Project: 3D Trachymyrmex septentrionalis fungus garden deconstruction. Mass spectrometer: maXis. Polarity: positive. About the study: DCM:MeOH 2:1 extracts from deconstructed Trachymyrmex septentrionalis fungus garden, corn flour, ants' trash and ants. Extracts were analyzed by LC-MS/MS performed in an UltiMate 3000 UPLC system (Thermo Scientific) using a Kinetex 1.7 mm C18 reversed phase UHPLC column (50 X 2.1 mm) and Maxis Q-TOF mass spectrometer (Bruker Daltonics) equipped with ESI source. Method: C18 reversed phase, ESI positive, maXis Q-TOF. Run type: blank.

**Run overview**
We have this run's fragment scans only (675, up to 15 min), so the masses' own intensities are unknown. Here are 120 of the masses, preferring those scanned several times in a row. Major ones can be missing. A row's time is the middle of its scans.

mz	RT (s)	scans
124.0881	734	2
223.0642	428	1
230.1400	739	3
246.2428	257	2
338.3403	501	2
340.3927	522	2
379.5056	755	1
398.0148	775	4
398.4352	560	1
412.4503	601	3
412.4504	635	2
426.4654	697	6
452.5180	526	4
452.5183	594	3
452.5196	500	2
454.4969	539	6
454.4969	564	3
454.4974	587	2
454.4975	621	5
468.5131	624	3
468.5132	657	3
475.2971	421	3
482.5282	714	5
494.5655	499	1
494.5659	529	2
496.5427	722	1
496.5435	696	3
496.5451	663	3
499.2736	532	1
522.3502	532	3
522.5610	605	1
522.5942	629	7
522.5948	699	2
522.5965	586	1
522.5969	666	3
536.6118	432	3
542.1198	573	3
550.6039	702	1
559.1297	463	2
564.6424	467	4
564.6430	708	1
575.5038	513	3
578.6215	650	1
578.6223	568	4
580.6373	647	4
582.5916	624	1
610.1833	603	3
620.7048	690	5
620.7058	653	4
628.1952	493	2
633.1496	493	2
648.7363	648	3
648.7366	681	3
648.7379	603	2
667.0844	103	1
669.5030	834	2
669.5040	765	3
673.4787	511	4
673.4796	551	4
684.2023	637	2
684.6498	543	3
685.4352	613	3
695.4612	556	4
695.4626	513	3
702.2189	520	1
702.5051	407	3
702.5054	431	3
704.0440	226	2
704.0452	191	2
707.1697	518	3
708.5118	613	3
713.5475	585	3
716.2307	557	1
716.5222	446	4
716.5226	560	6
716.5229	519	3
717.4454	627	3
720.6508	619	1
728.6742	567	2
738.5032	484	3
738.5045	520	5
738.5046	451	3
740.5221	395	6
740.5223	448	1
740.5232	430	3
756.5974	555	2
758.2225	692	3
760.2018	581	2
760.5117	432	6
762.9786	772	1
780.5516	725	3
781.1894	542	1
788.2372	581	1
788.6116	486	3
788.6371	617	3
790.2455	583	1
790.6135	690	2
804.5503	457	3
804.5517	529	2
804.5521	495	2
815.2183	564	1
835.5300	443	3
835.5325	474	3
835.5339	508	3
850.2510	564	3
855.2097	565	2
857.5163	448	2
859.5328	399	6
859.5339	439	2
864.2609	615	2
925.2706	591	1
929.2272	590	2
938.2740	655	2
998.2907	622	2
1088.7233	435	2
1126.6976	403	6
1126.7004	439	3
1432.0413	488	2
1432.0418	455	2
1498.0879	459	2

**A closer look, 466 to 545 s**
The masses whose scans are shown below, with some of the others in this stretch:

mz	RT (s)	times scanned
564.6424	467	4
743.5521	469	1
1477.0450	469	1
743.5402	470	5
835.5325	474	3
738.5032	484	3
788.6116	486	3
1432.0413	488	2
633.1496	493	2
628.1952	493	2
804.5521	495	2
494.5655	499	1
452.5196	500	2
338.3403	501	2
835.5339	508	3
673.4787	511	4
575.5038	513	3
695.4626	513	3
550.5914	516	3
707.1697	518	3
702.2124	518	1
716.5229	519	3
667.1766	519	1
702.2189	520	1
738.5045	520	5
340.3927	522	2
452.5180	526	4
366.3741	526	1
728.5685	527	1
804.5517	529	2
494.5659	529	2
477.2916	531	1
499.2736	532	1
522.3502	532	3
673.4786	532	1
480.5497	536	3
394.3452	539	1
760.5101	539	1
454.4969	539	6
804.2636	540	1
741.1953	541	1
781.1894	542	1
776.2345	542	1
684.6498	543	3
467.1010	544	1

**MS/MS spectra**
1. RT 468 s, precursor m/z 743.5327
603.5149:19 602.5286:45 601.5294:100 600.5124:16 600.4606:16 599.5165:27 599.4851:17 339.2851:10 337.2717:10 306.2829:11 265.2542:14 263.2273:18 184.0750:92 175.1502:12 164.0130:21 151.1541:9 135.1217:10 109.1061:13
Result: The ion is C40H76N2O8P+. Estimated probability 0.90.
Annotated peaks:
  184.0750: C5H15NO4P+
  265.2542: C18H33O+
  337.2717: C16H37N2O5+
  600.5124: C35H71NO4P+ loss of C5H5NO4
  602.5286: C35H73NO4P+ loss of C5H3NO4

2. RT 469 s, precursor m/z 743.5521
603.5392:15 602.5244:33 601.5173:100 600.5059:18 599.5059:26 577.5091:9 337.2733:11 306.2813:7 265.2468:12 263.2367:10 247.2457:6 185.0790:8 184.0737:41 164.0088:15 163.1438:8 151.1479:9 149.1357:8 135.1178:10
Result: Small ions: 163.1438 C7H19N2O2+, 135.1178 C10H15+. Formula: undetermined. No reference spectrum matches.

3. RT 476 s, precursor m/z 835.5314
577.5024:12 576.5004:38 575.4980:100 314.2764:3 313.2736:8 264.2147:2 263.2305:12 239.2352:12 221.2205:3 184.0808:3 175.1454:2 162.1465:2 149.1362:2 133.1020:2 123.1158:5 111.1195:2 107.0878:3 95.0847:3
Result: A weak lead: PI 34:2, C43H79O13P, [M+H]+. Estimated probability 0.59.
Annotated peaks:
  313.2736: C19H37O3+

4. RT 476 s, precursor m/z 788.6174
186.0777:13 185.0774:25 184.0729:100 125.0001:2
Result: Level 3: PC 36:1 | C44H86NO8P | [M+H]+. Sum composition; the individual chains are not resolved.
Annotated peaks:
  184.0729: C5H15NO4P+

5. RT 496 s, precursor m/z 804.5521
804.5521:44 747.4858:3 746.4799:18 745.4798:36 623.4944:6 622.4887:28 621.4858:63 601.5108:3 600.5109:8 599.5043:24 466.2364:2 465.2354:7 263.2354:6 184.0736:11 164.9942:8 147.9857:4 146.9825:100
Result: A weak lead: PC 36:4, C44H80NO8P, [M+Na]+. Estimated probability 0.60.
Annotated peaks:
  146.9825: C2H5NaO4P+
  263.2354: C16H32NaO+
  745.4798: C41H71NaO8P+ loss of C3H9N
  746.4799: C40H70NNaO8P+ loss of C4H10
  804.5521: precursor

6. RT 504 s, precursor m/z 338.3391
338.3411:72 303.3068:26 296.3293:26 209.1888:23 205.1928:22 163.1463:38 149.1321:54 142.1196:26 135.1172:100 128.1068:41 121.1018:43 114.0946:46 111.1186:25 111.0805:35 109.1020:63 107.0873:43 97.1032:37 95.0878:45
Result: C22H44NO+; most likely C22H43NO as [M+H]+. No structure assigned. A better scan would help confirm this. Estimated probability 0.80.
Annotated peaks:
  109.1020: C8H13+
  111.0805: C7H11O+
  121.1018: C9H13+
  128.1068: C7H14NO+
  135.1172: C10H15+
  149.1321: C11H17+
  303.3068: C22H39+ loss of H2O + NH3
  338.3411: precursor

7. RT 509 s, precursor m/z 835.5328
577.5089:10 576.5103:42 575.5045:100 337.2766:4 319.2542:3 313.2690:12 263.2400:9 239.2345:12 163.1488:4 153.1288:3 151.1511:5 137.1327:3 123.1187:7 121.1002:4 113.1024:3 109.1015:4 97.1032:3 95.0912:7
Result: A weak lead: PI 34:2, C43H79O13P, [M+H]+. Estimated probability 0.61.
Annotated peaks:
  575.5045: C37H67O4+

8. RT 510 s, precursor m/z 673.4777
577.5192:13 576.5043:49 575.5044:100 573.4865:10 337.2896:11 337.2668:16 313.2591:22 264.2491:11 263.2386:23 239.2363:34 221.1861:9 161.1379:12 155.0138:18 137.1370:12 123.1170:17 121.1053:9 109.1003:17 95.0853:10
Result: C37H70O8P+; most likely C37H69O8P as [M+H]+. No structure assigned. Estimated probability 0.86.
Annotated peaks:
  95.0853: C7H11+
  123.1170: C9H15+
  239.2363: C16H31O+
  263.2386: C18H31O+
  573.4865: C37H65O4+
  575.5044: C37H67O4+ loss of H3PO4
  577.5192: C37H69O4+ loss of HO4P

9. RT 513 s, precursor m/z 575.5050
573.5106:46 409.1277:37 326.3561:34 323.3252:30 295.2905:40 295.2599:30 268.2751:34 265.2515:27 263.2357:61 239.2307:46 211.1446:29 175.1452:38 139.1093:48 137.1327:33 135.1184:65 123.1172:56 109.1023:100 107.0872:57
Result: Tentative composition C37H67O4+. Some main peaks are unassigned, so the spectrum may be mixed.

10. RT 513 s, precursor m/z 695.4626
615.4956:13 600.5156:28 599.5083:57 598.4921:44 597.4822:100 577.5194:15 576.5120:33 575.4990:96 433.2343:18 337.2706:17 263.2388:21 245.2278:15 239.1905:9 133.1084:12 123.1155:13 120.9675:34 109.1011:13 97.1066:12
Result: Elutes with scan 8, and together they fit one molecule, C37H69O8P, as [M+H]+ there and [M+Na]+ here. The ion is then C37H69NaO8P+.

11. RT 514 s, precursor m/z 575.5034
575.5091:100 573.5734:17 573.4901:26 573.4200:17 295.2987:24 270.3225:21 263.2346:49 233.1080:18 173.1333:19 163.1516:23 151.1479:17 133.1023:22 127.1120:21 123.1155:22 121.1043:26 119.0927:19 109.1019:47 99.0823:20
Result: Tentative composition C37H67O4+. A better scan would help confirm this. Some main peaks are unassigned, so the spectrum may be mixed.

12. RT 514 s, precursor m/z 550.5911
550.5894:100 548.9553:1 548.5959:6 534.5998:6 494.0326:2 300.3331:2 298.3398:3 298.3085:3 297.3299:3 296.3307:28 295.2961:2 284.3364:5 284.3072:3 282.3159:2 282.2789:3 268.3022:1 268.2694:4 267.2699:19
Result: Candidate ion formulas, none certain: C37H76NO+, score 0.61. If right, neutral C37H75NO, [M+H]+. Assuming C37H76NO+: fragment formulas: 296.3307 C20H42N+, 282.3159 C19H40N+, 282.2789 C18H36NO+, 268.3022 C18H38N+, 267.2699 C18H35O+. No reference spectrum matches.

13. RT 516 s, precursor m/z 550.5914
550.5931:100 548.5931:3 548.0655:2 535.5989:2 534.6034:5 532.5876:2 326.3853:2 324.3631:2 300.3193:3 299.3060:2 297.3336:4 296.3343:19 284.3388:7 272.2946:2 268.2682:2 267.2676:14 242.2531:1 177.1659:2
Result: Tentative composition C37H76NO+. Estimated probability 0.84.
Annotated peaks:
  267.2676: C18H35O+
  272.2946: C17H38NO+
  296.3343: C20H42N+
  324.3631: C22H46N+
  550.5931: precursor

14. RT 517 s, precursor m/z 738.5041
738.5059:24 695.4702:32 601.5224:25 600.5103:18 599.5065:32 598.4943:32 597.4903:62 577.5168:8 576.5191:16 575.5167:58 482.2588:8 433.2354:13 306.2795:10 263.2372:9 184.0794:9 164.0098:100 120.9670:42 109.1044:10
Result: C39H74NNaO8P+; most likely C39H74NO8P as [M+Na]+. No structure assigned. Estimated probability 0.92.
Annotated peaks:
  164.0098: C2H8NNaO4P+
  575.5167: C34H72O4P+ loss of C5H2NNaO4
  738.5059: precursor

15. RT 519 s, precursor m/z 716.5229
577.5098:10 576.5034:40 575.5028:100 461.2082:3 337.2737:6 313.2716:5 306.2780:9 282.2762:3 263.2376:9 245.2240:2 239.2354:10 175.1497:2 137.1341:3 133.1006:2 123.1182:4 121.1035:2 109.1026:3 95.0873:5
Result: Comes out with scan 14, and together they fit one molecule, C39H74NO8P, as [M+Na]+ there and [M+H]+ here. PE 34:2, C39H74NO8P, [M+H]+; phosphatidylethanolamine by its class-specific fragments. Only the total of carbons and double bonds is known.
Annotated peaks:
  123.1182: C9H15+
  263.2376: C18H31O+
  337.2737: C21H37O3+
  575.5028: C37H67O4+ loss of C2H8NO4P

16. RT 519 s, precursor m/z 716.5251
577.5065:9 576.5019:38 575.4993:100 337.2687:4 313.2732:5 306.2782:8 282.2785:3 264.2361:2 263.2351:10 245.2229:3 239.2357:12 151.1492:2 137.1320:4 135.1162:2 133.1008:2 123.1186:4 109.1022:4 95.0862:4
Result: Elutes with scan 14, and together they fit one molecule, C39H74NO8P, as [M+Na]+ there and [M+H]+ here. That would make the ion C39H75NO8P+.
Annotated peaks:
  306.2782: C20H36NO+
  313.2732: C19H37O3+

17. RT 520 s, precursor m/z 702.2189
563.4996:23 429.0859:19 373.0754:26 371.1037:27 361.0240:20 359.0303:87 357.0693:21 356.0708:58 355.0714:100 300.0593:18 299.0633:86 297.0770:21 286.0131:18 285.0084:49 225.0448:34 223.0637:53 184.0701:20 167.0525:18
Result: Likely siloxane background ion. Estimated probability 0.95.

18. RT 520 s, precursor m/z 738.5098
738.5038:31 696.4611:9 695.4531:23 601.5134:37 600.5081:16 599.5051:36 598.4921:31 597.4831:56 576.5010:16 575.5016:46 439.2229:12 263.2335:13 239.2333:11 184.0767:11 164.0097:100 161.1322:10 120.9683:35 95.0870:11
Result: Elutes with scan 15, and the two masses fit one molecule, C39H74NO8P, as [M+H]+ there and [M+Na]+ here. That would make the ion C39H74NNaO8P+.
Annotated peaks:
  120.9683: C2H2O4P+
  161.1322: C12H17+
  164.0097: C2H8NNaO4P+
  184.0767: C12H10NO+
  439.2229: C21H37NaO6P+
  598.4921: C33H70NNaO4P+ loss of C6H4O4
  599.5051: C37H68NaO4+ loss of C2H6NO4P
  695.4531: C36H67NNaO8P+•
  696.4611: C36H68NNaO8P+ loss of C3H6
  738.5038: precursor

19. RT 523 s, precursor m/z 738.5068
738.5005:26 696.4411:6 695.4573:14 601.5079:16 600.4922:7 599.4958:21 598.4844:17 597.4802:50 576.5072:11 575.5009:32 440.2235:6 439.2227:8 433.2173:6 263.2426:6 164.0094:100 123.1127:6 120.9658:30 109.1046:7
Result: Elutes with scan 15, and the two masses fit one molecule, C39H74NO8P, as [M+H]+ there and [M+Na]+ here. So this ion is probably C39H74NNaO8P+.
Annotated peaks:
  164.0094: C2H8NNaO4P+
  439.2227: C21H37NaO6P+
  738.5005: precursor

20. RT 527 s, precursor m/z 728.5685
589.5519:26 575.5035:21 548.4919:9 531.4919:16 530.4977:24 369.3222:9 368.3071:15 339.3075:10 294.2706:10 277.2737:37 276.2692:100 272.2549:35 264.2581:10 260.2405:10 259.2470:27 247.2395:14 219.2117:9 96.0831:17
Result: Tentative composition C41H78NO9+. Estimated probability 0.77.
Annotated peaks:
  219.2117: C16H27+
  276.2692: C19H34N+
  339.3075: C25H39+
  368.3071: C26H40O+•
  530.4977: C35H64NO2+ loss of C6H14O7
  531.4919: C39H63+
  548.4919: C31H66NO6+ loss of C10H12O3
  575.5035: C37H67O4+ loss of C4H11NO5

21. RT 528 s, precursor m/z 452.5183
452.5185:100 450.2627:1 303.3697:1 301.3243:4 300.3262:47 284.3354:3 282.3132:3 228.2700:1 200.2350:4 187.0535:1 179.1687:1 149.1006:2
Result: Tentative composition C31H66N+. A better scan would help confirm this.

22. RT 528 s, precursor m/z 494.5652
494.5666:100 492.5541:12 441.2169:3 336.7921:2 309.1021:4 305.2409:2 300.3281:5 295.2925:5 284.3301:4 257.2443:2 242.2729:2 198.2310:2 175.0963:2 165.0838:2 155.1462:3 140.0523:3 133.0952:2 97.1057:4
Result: Tentative composition C34H72N+.

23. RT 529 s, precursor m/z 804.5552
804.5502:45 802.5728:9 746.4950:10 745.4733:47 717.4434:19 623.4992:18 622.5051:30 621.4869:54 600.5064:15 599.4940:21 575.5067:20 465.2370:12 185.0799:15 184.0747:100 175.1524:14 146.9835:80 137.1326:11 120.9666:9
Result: Likely the lipid PC 38:7 (C46H78NO8P, [M+H]+). Estimated probability 0.75.
Annotated peaks:
  137.1326: C10H17+
  184.0747: C5H15NO4P+
  575.5067: C37H67O4+
  746.4950: C43H71O8P+•
  804.5502: precursor

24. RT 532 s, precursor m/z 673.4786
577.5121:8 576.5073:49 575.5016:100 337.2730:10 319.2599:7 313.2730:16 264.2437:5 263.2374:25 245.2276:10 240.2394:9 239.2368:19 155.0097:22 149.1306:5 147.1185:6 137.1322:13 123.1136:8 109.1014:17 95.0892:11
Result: C37H70O8P+; most likely C37H69O8P as [M+H]+. No structure assigned. Estimated probability 0.96. Class: Glycerophospholipids.
Annotated peaks:
  109.1014: C8H13+
  137.1322: C10H17+
  239.2368: C16H31O+
  245.2276: C18H29+
  263.2374: C18H31O+
  313.2730: C19H37O3+
  337.2730: C21H37O3+
  575.5016: C37H67O4+ loss of H3PO4

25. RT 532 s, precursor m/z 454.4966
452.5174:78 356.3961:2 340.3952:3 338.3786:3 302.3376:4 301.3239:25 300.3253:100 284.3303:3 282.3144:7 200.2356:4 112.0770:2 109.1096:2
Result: Tentative composition C30H64NO+.

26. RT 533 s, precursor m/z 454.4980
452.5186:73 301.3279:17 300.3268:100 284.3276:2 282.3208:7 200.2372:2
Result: Tentative composition C30H64NO+. Estimated probability 0.81.
Annotated peaks:
  300.3268: C19H42NO+ loss of C11H22

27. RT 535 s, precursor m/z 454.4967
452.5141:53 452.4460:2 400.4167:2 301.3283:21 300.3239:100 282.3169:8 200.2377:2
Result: Tentative composition C30H64NO+. A better scan would help confirm this.

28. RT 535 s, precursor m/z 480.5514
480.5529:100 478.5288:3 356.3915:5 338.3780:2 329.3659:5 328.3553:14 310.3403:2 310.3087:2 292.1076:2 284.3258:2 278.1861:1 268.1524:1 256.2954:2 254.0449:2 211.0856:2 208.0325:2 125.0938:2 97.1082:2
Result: Tentative composition C33H70N+. A better scan would help confirm this.

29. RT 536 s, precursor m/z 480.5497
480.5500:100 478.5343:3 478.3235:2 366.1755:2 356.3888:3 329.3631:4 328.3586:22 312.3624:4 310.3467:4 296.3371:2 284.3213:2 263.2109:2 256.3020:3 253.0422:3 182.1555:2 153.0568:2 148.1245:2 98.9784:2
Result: Tentative composition C33H70N+.

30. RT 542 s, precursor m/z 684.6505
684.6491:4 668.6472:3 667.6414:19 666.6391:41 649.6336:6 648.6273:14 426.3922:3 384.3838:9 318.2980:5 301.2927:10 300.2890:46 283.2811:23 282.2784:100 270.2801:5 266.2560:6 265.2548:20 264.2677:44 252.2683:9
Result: A weak lead: Cer 42:0;O4, C42H85NO5, [M+H]+. Estimated probability 0.53.
Annotated peaks:
  252.2683: C17H34N+
  265.2548: C18H33O+
  270.2801: C17H36NO+
  282.2784: C18H36NO+
  300.2890: C18H38NO2+
  384.3838: C24H50NO2+
  648.6273: C42H82NO3+ loss of 2 H2O
  666.6391: C42H84NO4+ loss of H2O
  684.6491: precursor

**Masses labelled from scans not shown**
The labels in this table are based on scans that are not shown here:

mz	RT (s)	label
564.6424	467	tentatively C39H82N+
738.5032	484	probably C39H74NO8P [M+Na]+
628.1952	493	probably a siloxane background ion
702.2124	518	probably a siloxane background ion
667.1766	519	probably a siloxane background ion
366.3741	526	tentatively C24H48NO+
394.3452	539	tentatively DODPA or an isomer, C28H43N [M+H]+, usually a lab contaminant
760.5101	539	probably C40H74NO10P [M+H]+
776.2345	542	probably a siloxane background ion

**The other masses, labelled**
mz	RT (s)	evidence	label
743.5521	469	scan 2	unknown
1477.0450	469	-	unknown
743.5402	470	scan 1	C40H76N2O8P+
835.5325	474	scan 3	tentatively PI 34:2, C43H79O13P [M+H]+
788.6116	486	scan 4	PC 36:1, C44H86NO8P [M+H]+
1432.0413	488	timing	probably [2M+H]+ of the molecule that gives 738.5032 (C39H74NO8P)
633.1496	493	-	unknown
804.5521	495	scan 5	tentatively PC 36:4, C44H80NO8P [M+Na]+
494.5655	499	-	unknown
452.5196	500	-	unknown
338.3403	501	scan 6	probably C22H43NO [M+H]+
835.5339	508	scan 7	tentatively PI 34:2, C43H79O13P [M+H]+
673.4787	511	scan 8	probably C37H69O8P [M+H]+
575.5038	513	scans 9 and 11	tentatively C37H67O4+ (the spectrum may be mixed)
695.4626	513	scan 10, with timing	probably [M+Na]+ of the molecule that gives 673.4787 (C37H69O8P)
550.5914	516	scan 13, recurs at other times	tentatively C37H76NO+ (perhaps background, or a peak's tail)
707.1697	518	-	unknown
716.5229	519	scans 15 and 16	PE 34:2, C39H74NO8P [M+H]+
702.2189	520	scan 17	probably a siloxane background ion
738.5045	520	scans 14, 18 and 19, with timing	probably [M+Na]+ of the molecule that gives 716.5229 (PE 34:2)
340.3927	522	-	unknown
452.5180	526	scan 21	tentatively C31H66N+
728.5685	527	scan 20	tentatively C41H78NO9+
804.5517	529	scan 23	likely PC 38:7, C46H78NO8P [M+H]+
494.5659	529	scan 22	tentatively C34H72N+
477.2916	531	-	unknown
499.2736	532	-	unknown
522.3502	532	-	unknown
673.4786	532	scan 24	probably C37H69O8P [M+H]+
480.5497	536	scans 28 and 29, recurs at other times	tentatively C33H70N+ (perhaps background, or a peak's tail)
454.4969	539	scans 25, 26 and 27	tentatively C30H64NO+
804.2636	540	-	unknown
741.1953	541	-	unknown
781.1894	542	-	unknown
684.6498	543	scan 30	tentatively Cer 42:0;O4, C42H85NO5 [M+H]+
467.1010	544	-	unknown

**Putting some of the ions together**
- At 484 s, 2 masses probably come from one molecule, C39H74NO8P: 738.5032 [M+Na]+ and 1432.0413 [2M+H]+.
- At 511 s, 2 masses probably come from one molecule, C37H69O8P: 673.4787 [M+H]+ and 695.4626 [M+Na]+.
- At 519 s, 2 masses probably come from one molecule, PE 34:2 (C39H74NO8P): 716.5229 [M+H]+ and 738.5045 [M+Na]+.